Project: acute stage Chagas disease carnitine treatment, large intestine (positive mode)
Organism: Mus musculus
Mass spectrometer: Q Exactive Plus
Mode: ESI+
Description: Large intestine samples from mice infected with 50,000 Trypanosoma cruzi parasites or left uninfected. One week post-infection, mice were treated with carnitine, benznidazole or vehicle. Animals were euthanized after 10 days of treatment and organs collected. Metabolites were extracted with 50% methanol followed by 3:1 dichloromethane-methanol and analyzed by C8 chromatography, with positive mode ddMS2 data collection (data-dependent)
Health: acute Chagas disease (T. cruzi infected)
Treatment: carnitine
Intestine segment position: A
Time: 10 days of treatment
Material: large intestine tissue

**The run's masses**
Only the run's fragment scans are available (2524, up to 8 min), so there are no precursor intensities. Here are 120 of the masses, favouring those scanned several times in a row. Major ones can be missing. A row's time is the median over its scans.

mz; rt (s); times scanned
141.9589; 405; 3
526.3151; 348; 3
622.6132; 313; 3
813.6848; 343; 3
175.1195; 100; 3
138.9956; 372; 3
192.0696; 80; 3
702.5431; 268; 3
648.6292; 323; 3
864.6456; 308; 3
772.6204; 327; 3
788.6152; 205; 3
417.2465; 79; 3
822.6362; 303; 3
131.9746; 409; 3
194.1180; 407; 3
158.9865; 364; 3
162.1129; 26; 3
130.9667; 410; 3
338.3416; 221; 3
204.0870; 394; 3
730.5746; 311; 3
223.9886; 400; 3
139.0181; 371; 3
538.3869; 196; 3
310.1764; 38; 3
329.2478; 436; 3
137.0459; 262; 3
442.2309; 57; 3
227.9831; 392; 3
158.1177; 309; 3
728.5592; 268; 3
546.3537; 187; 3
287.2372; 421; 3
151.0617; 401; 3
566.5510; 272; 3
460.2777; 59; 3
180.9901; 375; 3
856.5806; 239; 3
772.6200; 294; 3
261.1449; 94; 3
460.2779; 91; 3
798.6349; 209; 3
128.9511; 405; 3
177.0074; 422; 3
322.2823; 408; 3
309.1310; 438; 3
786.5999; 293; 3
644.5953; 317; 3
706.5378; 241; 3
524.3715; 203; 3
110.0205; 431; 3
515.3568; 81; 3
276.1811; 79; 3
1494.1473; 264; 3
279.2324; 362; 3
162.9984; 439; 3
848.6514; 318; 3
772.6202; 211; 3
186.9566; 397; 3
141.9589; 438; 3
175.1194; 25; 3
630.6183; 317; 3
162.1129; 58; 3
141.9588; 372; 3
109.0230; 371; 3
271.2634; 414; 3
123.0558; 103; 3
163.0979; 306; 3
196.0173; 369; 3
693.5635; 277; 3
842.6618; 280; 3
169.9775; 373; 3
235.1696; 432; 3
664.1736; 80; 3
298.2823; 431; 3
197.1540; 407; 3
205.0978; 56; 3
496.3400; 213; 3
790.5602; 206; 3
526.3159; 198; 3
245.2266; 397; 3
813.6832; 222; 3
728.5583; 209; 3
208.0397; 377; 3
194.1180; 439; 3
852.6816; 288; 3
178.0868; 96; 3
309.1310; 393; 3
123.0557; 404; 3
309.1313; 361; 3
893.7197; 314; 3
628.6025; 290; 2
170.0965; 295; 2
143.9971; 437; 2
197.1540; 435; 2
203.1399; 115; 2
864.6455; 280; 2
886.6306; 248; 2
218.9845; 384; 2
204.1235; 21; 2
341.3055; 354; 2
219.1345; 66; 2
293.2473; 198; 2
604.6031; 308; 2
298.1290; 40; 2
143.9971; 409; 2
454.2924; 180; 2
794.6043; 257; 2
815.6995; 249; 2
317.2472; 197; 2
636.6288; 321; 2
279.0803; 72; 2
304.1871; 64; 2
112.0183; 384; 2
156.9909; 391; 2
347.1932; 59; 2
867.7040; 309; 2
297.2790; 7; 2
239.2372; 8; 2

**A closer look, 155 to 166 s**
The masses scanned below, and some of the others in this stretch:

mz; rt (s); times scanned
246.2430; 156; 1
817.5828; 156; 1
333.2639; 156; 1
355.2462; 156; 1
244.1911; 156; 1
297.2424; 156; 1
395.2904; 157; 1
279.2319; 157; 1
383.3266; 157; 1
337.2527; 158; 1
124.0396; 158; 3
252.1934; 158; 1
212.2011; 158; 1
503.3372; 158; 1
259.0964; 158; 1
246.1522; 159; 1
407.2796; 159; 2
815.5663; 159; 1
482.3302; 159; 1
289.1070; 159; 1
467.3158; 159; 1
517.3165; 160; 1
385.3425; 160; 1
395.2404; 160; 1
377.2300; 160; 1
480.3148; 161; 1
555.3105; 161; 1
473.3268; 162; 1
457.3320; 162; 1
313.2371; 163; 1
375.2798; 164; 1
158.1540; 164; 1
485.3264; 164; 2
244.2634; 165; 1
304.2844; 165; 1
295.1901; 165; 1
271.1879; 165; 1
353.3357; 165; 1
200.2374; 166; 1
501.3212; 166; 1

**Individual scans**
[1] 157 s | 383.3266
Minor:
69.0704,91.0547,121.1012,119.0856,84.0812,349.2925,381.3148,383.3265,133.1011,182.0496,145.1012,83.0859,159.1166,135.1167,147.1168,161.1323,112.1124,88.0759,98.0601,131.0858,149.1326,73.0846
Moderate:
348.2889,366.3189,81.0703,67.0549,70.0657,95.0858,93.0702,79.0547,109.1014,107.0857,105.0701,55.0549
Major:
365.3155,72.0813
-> Likely formula C22H42N2O3 ([M+H]+, ion C22H43N2O3+). Estimated probability 0.97.
Peaks: 55.0549: C4H7+; 67.0549: C5H7+; 69.0704: C5H9+; 70.0657: C4H8N+; 72.0813: C4H10N+; 79.0547: C6H7+; 81.0703: C6H9+; 83.0859: C6H11+; 84.0812: C5H10N+; 88.0759: C4H10NO+; 91.0547: C7H7+; 93.0702: C7H9+; 95.0858: C7H11+; 98.0601: C5H8NO+; 105.0701: C8H9+; 107.0857: C8H11+; 109.1014: C8H13+; 112.1124: C7H14N+; 119.0856: C9H11+; 121.1012: C9H13+; 133.1011: C10H13+; 135.1167: C10H15+; 145.1012: C11H13+; 147.1168: C11H15+; 159.1166: C12H15+; 161.1323: C12H17+; 348.2889: C22H38NO2+ (loss of H2O + NH3); 365.3155: C22H41N2O2+ (loss of H2O); 383.3265: precursor

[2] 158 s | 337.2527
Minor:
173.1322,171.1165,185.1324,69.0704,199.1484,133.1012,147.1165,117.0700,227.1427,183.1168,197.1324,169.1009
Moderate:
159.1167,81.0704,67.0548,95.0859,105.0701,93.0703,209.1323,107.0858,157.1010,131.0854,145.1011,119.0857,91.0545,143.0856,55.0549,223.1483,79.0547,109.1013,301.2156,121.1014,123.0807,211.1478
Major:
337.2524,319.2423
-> Ion formula probably C24H33O+. May be an in-source fragment. Estimated probability 0.54.
Peaks: 55.0549: C4H7+; 67.0548: C5H7+; 69.0704: C5H9+; 79.0547: C6H7+; 81.0704: C6H9+; 91.0545: C7H7+; 93.0703: C7H9+; 95.0859: C7H11+; 105.0701: C8H9+; 107.0858: C8H11+; 109.1013: C8H13+; 117.0700: C9H9+; 119.0857: C9H11+; 121.1014: C9H13+; 123.0807: C8H11O+; 131.0854: C10H11+; 133.1012: C10H13+; 143.0856: C11H11+; 145.1011: C11H13+; 147.1165: C11H15+; 157.1010: C12H13+; 159.1167: C12H15+; 169.1009: C13H13+; 171.1165: C13H15+; 173.1322: C13H17+; 183.1168: C14H15+; 185.1324: C14H17+; 197.1324: C15H17+; 199.1484: C15H19+; 209.1323: C16H17+; 211.1478: C16H19+; 223.1483: C17H19+; 227.1427: C16H19O+; 319.2423: C24H31+ (loss of H2O); 337.2524: precursor

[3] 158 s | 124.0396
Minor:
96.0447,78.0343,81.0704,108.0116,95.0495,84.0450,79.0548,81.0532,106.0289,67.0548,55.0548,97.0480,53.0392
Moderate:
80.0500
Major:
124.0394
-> Tentatively nicotinic acid, O=C(O)c1cccnc1 (C6H5NO2, [M+H]+). Estimated probability 0.66. Likely class: Pyridines and derivatives.
Structure candidates for C6H5NO2 [M+H]+, most likely first: nicotinic acid, O=C(O)c1cccnc1, p=66%; none of these, p=34%
Peaks: 53.0392: C4H5+ (loss of C2HNO2); 78.0343: C5H4N+ (loss of CH2O2); 80.0500: C5H6N+ (loss of CO2); 96.0447: C5H6NO+ (loss of CO); 106.0289: C6H4NO+ (loss of H2O); 124.0394: precursor

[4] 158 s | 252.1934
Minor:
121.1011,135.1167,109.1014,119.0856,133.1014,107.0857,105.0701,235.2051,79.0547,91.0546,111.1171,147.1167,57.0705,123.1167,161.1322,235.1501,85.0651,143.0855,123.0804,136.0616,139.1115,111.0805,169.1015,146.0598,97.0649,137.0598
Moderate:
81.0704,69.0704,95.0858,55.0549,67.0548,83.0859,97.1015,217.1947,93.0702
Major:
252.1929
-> Likely formula C13H27NO2 ([M+Na]+, ion C13H27NNaO2+). Estimated probability 0.76. Likely class: Fatty Acyls. Another ion of the same compound would help confirm this.
Peaks: 55.0549: C4H7+; 57.0705: C4H9+; 67.0548: C5H7+; 69.0704: C5H9+; 79.0547: C6H7+; 81.0704: C6H9+; 83.0859: C6H11+; 85.0651: C5H9O+; 91.0546: C7H7+; 93.0702: C7H9+; 95.0858: C7H11+; 97.0649: C6H9O+; 97.1015: C7H13+; 105.0701: C8H9+; 107.0857: C8H11+; 109.1014: C8H13+; 111.0805: C7H11O+; 111.1171: C8H15+; 119.0856: C9H11+; 121.1011: C9H13+; 123.0804: C8H11O+; 123.1167: C9H15+; 133.1014: C10H13+; 135.1167: C10H15+; 139.1115: C9H15O+; 147.1167: C11H15+; 161.1322: C12H17+; 252.1929: precursor

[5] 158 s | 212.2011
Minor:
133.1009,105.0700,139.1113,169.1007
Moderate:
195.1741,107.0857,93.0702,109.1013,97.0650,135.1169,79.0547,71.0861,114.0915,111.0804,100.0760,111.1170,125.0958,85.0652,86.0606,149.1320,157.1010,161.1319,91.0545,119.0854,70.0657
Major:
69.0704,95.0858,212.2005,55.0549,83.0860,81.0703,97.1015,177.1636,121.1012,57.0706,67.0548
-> Ion formula C13H26NO+; adduct and structure open. Estimated probability 1.00.
Peaks: 55.0549: C4H7+; 57.0706: C4H9+; 67.0548: C5H7+; 69.0704: C5H9+; 70.0657: C4H8N+; 71.0861: C5H11+; 79.0547: C6H7+; 81.0703: C6H9+; 83.0860: C6H11+; 85.0652: C5H9O+; 86.0606: C4H8NO+; 91.0545: C7H7+; 93.0702: C7H9+; 95.0858: C7H11+; 97.0650: C6H9O+; 97.1015: C7H13+; 100.0760: C5H10NO+; 105.0700: C8H9+; 107.0857: C8H11+; 109.1013: C8H13+; 111.0804: C7H11O+; 111.1170: C8H15+; 114.0915: C6H12NO+ (loss of C7H14); 125.0958: C8H13O+ (loss of C5H13N); 135.1169: C10H15+; 139.1113: C9H15O+ (loss of C4H11N); 149.1320: C11H17+; 177.1636: C13H21+ (loss of H2O + NH3); 195.1741: C13H23O+ (loss of NH3); 212.2005: precursor

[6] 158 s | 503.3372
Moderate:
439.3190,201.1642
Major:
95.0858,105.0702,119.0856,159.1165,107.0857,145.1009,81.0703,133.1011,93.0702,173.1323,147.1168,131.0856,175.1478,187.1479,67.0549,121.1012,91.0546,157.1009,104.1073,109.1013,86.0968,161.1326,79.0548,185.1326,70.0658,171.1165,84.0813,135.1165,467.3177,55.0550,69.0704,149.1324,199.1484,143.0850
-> Mass differences fit 2 H2O to 467.3177. By mass alone: 173.1323 C13H17+, 171.1165 C13H15+, 161.1326 C12H17+, 159.1165 C12H15+, 157.1009 C12H13+, 149.1324 C11H17+, 147.1168 C11H15+, 145.1009 C11H13+, 143.0850 C11H11+, 135.1165 C10H15+, 133.1011 C10H13+, 131.0856 C10H11+, 121.1012 C9H13+, 119.0856 C9H11+, 109.1013 C8H13+, 107.0857 C8H11+, 105.0702 C8H9+, 104.1073 C5H14NO+, 95.0858 C7H11+, 93.0702 C7H9+, 91.0546 C7H7+, 86.0968 C5H12N+, 84.0813 C5H10N+, 81.0703 C6H9+, 79.0548 C6H7+, 70.0658 C4H8N+, 69.0704 C5H9+, 67.0549 C5H7+, 55.0550 C4H7+. Possible markers: 104.1073 (choline), 91.0546 (benzyl or tropylium), 86.0968 (leucine or isoleucine immonium).

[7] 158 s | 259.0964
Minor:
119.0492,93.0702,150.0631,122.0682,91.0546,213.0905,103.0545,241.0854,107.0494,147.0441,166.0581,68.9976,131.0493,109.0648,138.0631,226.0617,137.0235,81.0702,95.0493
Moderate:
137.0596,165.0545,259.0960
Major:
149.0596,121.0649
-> Ion formula C15H15O4+; adduct and structure open. Estimated probability 1.00.
Peaks: 91.0546: C7H7+; 93.0702: C7H9+; 103.0545: C8H7+; 119.0492: C8H7O+; 121.0649: C8H9O+; 137.0596: C8H9O2+; 149.0596: C9H9O2+; 165.0545: C9H9O3+ (loss of C6H6O); 213.0905: C14H13O2+ (loss of CH2O2); 259.0960: precursor

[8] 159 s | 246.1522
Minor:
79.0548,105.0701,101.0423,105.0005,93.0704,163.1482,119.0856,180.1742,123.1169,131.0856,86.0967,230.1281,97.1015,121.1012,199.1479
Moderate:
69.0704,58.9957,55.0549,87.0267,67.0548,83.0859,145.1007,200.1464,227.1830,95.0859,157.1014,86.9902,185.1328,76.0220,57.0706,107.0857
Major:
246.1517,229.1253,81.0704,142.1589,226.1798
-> Tentatively 2-octyl-1,3-thiazolidine-4-carboxylic acid, CCCCCCCCC1NC(C(=O)O)CS1 (C12H23NO2S, [M+H]+). Estimated probability 0.69.
Structure candidates for C12H23NO2S [M+H]+, most likely first: 2-octyl-1,3-thiazolidine-4-carboxylic acid, CCCCCCCCC1NC(C(=O)O)CS1, p=69%; none of these, p=31%
Peaks: 55.0549: C4H7+; 57.0706: C4H9+; 58.9957: C2H3S+; 67.0548: C5H7+; 69.0704: C5H9+; 76.0220: C2H6NS+; 79.0548: C6H7+; 81.0704: C6H9+; 83.0859: C6H11+; 86.0967: C5H12N+; 86.9902: C3H3OS+; 87.0267: C4H7S+; 93.0704: C7H9+; 95.0859: C7H11+; 97.1015: C7H13+; 101.0423: C5H9S+; 105.0005: C3H5O2S+; 105.0701: C8H9+; 107.0857: C8H11+; 119.0856: C9H11+; 121.1012: C9H13+; 123.1169: C9H15+; 131.0856: C10H11+; 142.1589: C9H20N+; 145.1007: C11H13+; 163.1482: C12H19+; 180.1742: C12H22N+ (loss of H2O2S); 200.1464: C11H22NS+ (loss of CH2O2); 229.1253: C12H21O2S+ (loss of NH3); 246.1517: precursor

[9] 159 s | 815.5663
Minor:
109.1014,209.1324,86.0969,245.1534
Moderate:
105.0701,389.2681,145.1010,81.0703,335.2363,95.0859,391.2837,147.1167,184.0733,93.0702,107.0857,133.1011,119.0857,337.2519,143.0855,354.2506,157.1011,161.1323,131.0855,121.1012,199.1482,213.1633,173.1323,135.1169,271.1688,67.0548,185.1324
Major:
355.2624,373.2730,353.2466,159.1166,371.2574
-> By mass alone: 173.1323 C13H17+, 161.1323 C12H17+, 159.1166 C12H15+, 157.1011 C12H13+, 147.1167 C11H15+, 145.1010 C11H13+, 143.0855 C11H11+, 135.1169 C10H15+, 133.1011 C10H13+, 131.0855 C10H11+, 121.1012 C9H13+, 119.0857 C9H11+, 109.1014 C8H13+, 107.0857 C8H11+, 105.0701 C8H9+, 95.0859 C7H11+, 93.0702 C7H9+, 86.0969 C5H12N+, 81.0703 C6H9+, 67.0548 C5H7+.

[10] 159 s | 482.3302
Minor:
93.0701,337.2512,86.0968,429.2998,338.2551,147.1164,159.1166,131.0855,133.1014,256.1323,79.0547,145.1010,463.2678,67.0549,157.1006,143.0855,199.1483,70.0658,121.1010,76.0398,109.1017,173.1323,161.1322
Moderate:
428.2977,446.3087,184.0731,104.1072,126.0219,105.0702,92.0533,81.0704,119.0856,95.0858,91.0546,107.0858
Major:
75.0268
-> Likely formula C27H47NO4S ([M+H]+, ion C27H48NO4S+). Estimated probability 0.93. Likely class: Steroids and steroid derivatives.
Structure candidates for C27H47NO4S [M+H]+, most likely first: CSCCNC(=O)CCC(C)C1CCC2C3C(O)CC4CC(O)CCC4(C)C3CC(O)C12C, p=45%; CSCCNC(=O)CCC(C)C1CCC2C3C(O)C(O)C4CC(O)CCC4(C)C3CCC12C, p=14%; CSCCNC(=O)CCC(C)C1C(O)CC2C3C(O)CC4CC(O)CCC4(C)C3CCC21C (in silico), p=3%; none of these, p=38%
Peaks: 67.0549: C5H7+; 70.0658: C4H8N+; 75.0268: C3H7S+; 76.0398: C2H6NO2+; 79.0547: C6H7+; 81.0704: C6H9+; 86.0968: C5H12N+; 91.0546: C7H7+; 92.0533: C3H10NS+; 93.0701: C7H9+; 95.0858: C7H11+; 104.1072: C5H14NO+; 105.0702: C8H9+; 107.0858: C8H11+; 109.1017: C8H13+; 119.0856: C9H11+; 121.1010: C9H13+; 126.0219: C2H8NO3S+; 131.0855: C10H11+; 133.1014: C10H13+; 143.0855: C11H11+; 145.1010: C11H13+; 147.1164: C11H15+; 157.1006: C12H13+; 159.1166: C12H15+; 161.1322: C12H17+; 173.1323: C13H17+; 199.1483: C15H19+; 428.2977: C27H42NOS+ (loss of 3 H2O); 446.3087: C27H44NO2S+ (loss of 2 H2O)

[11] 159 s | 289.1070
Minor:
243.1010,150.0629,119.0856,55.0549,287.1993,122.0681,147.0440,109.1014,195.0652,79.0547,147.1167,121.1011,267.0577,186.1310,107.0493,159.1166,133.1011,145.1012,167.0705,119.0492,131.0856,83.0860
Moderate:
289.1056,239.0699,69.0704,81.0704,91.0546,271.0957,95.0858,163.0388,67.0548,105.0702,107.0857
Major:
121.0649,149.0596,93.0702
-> Likely formula C16H16O5 ([M+H]+, ion C16H17O5+). Estimated probability 0.97.
Peaks: 55.0549: C4H7+; 67.0548: C5H7+; 69.0704: C5H9+; 79.0547: C6H7+; 81.0704: C6H9+; 83.0860: C6H11+; 91.0546: C7H7+; 93.0702: C7H9+; 95.0858: C7H11+; 105.0702: C8H9+; 107.0493: C7H7O+; 107.0857: C8H11+; 109.1014: C8H13+; 119.0492: C8H7O+; 119.0856: C9H11+; 121.0649: C8H9O+; 121.1011: C9H13+; 131.0856: C10H11+; 133.1011: C10H13+; 145.1012: C11H13+; 147.0440: C9H7O2+; 149.0596: C9H9O2+; 159.1166: C12H15+; 163.0388: C9H7O3+; 167.0705: C9H11O3+; 195.0652: C10H11O4+ (loss of C6H6O); 239.0699: C15H11O3+; 243.1010: C15H15O3+ (loss of CH2O2); 271.0957: C16H15O4+ (loss of H2O); 289.1056: precursor

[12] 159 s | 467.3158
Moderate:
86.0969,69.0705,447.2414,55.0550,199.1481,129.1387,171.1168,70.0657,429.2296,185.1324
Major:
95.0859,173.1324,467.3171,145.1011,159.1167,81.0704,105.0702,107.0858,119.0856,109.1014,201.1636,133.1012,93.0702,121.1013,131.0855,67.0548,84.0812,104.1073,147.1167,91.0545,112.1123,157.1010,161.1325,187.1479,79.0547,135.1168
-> By mass alone: 173.1324 C13H17+, 171.1168 C13H15+, 161.1325 C12H17+, 159.1167 C12H15+, 157.1010 C12H13+, 147.1167 C11H15+, 145.1011 C11H13+, 135.1168 C10H15+, 133.1012 C10H13+, 131.0855 C10H11+, 129.1387 C7H17N2+, 121.1013 C9H13+, 119.0856 C9H11+, 112.1123 C7H14N+, 109.1014 C8H13+, 107.0858 C8H11+, 105.0702 C8H9+, 104.1073 C5H14NO+, 95.0859 C7H11+, 93.0702 C7H9+, 91.0545 C7H7+, 86.0969 C5H12N+, 84.0812 C5H10N+, 81.0704 C6H9+, 79.0547 C6H7+, 70.0657 C4H8N+, 69.0705 C5H9+, 67.0548 C5H7+, 55.0550 C4H7+. Possible markers: 104.1073 (choline), 91.0545 (benzyl or tropylium), 86.0969 (leucine or isoleucine immonium).

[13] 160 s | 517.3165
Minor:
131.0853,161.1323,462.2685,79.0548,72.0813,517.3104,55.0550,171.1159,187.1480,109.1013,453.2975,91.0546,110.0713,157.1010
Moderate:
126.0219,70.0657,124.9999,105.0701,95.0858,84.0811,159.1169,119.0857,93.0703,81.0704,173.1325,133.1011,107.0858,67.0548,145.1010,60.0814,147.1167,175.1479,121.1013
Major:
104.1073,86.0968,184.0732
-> By mass alone: 173.1325 C13H17+, 161.1323 C12H17+, 159.1169 C12H15+, 157.1010 C12H13+, 147.1167 C11H15+, 145.1010 C11H13+, 133.1011 C10H13+, 131.0853 C10H11+, 121.1013 C9H13+, 119.0857 C9H11+, 110.0713 C5H8N3+, 109.1013 C8H13+, 107.0858 C8H11+, 105.0701 C8H9+, 104.1073 C5H14NO+, 95.0858 C7H11+, 93.0703 C7H9+, 91.0546 C7H7+, 86.0968 C5H12N+, 84.0811 C5H10N+, 81.0704 C6H9+, 79.0548 C6H7+, 72.0813 C4H10N+, 70.0657 C4H8N+, 67.0548 C5H7+, 60.0814 C3H10N+, 55.0550 C4H7+. Possible markers: 104.1073 (choline), 84.0811 (lysine or pipecolate immonium), 70.0657 (proline immonium).

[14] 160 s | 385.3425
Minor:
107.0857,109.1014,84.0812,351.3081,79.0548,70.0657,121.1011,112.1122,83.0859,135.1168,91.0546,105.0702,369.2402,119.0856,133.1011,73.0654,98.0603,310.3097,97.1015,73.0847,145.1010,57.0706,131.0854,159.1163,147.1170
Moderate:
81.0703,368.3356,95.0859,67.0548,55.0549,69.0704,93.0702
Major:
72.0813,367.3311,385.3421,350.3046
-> Likely formula C22H44N2O3 ([M+H]+, ion C22H45N2O3+). Estimated probability 0.96.
Peaks: 55.0549: C4H7+; 67.0548: C5H7+; 69.0704: C5H9+; 70.0657: C4H8N+; 72.0813: C4H10N+; 73.0654: C4H9O+; 79.0548: C6H7+; 81.0703: C6H9+; 83.0859: C6H11+; 84.0812: C5H10N+; 91.0546: C7H7+; 93.0702: C7H9+; 95.0859: C7H11+; 97.1015: C7H13+; 98.0603: C5H8NO+; 105.0702: C8H9+; 107.0857: C8H11+; 109.1014: C8H13+; 112.1122: C7H14N+; 119.0856: C9H11+; 121.1011: C9H13+; 133.1011: C10H13+; 135.1168: C10H15+; 310.3097: C20H40NO+ (loss of C2H5NO2); 350.3046: C22H40NO2+ (loss of H2O + NH3); 367.3311: C22H43N2O2+ (loss of H2O); 385.3421: precursor

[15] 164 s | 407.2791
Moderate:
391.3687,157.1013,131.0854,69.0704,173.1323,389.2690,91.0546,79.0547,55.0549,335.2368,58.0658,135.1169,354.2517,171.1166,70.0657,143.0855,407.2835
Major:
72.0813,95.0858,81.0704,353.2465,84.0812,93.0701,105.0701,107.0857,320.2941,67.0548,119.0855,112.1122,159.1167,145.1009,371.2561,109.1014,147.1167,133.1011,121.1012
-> Mass differences fit H2O to 389.2690. By mass alone: 173.1323 C13H17+, 171.1166 C13H15+, 159.1167 C12H15+, 157.1013 C12H13+, 147.1167 C11H15+, 145.1009 C11H13+, 143.0855 C11H11+, 135.1169 C10H15+, 133.1011 C10H13+, 131.0854 C10H11+, 121.1012 C9H13+, 119.0855 C9H11+, 112.1122 C7H14N+, 109.1014 C8H13+, 107.0857 C8H11+, 105.0701 C8H9+, 95.0858 C7H11+, 93.0701 C7H9+, 91.0546 C7H7+, 84.0812 C5H10N+, 81.0704 C6H9+, 79.0547 C6H7+, 72.0813 C4H10N+, 70.0657 C4H8N+, 69.0704 C5H9+, 67.0548 C5H7+, 58.0658 C3H8N+, 55.0549 C4H7+. Possible markers: 91.0546 (benzyl or tropylium), 84.0812 (lysine or pipecolate immonium), 70.0657 (proline immonium).

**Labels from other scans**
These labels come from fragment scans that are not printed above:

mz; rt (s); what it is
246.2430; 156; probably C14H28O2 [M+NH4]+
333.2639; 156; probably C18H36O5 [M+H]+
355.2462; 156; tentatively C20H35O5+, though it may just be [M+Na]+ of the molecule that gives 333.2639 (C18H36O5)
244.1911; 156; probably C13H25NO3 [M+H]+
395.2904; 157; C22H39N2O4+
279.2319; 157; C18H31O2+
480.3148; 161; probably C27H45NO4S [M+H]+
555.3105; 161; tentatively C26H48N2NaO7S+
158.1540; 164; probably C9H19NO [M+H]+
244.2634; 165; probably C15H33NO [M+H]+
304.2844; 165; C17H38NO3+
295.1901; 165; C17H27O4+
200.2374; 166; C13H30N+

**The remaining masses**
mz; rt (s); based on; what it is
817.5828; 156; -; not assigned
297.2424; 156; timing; probably [M+H-2H2O]+ of the molecule that gives 333.2639 (C18H36O5)
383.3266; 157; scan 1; probably C22H42N2O3 [M+H]+
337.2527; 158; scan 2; tentatively C24H33O+
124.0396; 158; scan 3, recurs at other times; tentatively nicotinic acid, C6H5NO2 [M+H]+ (perhaps background, or a peak's tail)
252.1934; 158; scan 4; probably C13H27NO2 [M+Na]+
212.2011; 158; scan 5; C13H26NO+
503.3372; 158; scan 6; not assigned
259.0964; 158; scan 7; C15H15O4+
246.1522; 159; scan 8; tentatively 2-octyl-1,3-thiazolidine-4-carboxylic acid, C12H23NO2S [M+H]+
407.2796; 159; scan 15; not assigned
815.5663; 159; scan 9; not assigned
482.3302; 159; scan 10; probably C27H47NO4S [M+H]+
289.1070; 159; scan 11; probably C16H16O5 [M+H]+
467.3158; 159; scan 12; not assigned
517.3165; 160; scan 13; not assigned
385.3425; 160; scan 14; probably C22H44N2O3 [M+H]+
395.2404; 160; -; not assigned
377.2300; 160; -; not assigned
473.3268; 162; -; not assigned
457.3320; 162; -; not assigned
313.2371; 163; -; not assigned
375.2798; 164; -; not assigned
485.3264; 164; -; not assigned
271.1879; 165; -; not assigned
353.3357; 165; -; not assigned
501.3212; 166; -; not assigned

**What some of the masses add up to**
- At 156 s, 2 masses probably come from one molecule, C18H36O5: 333.2639 [M+H]+ and 297.2424 [M+H-2H2O]+.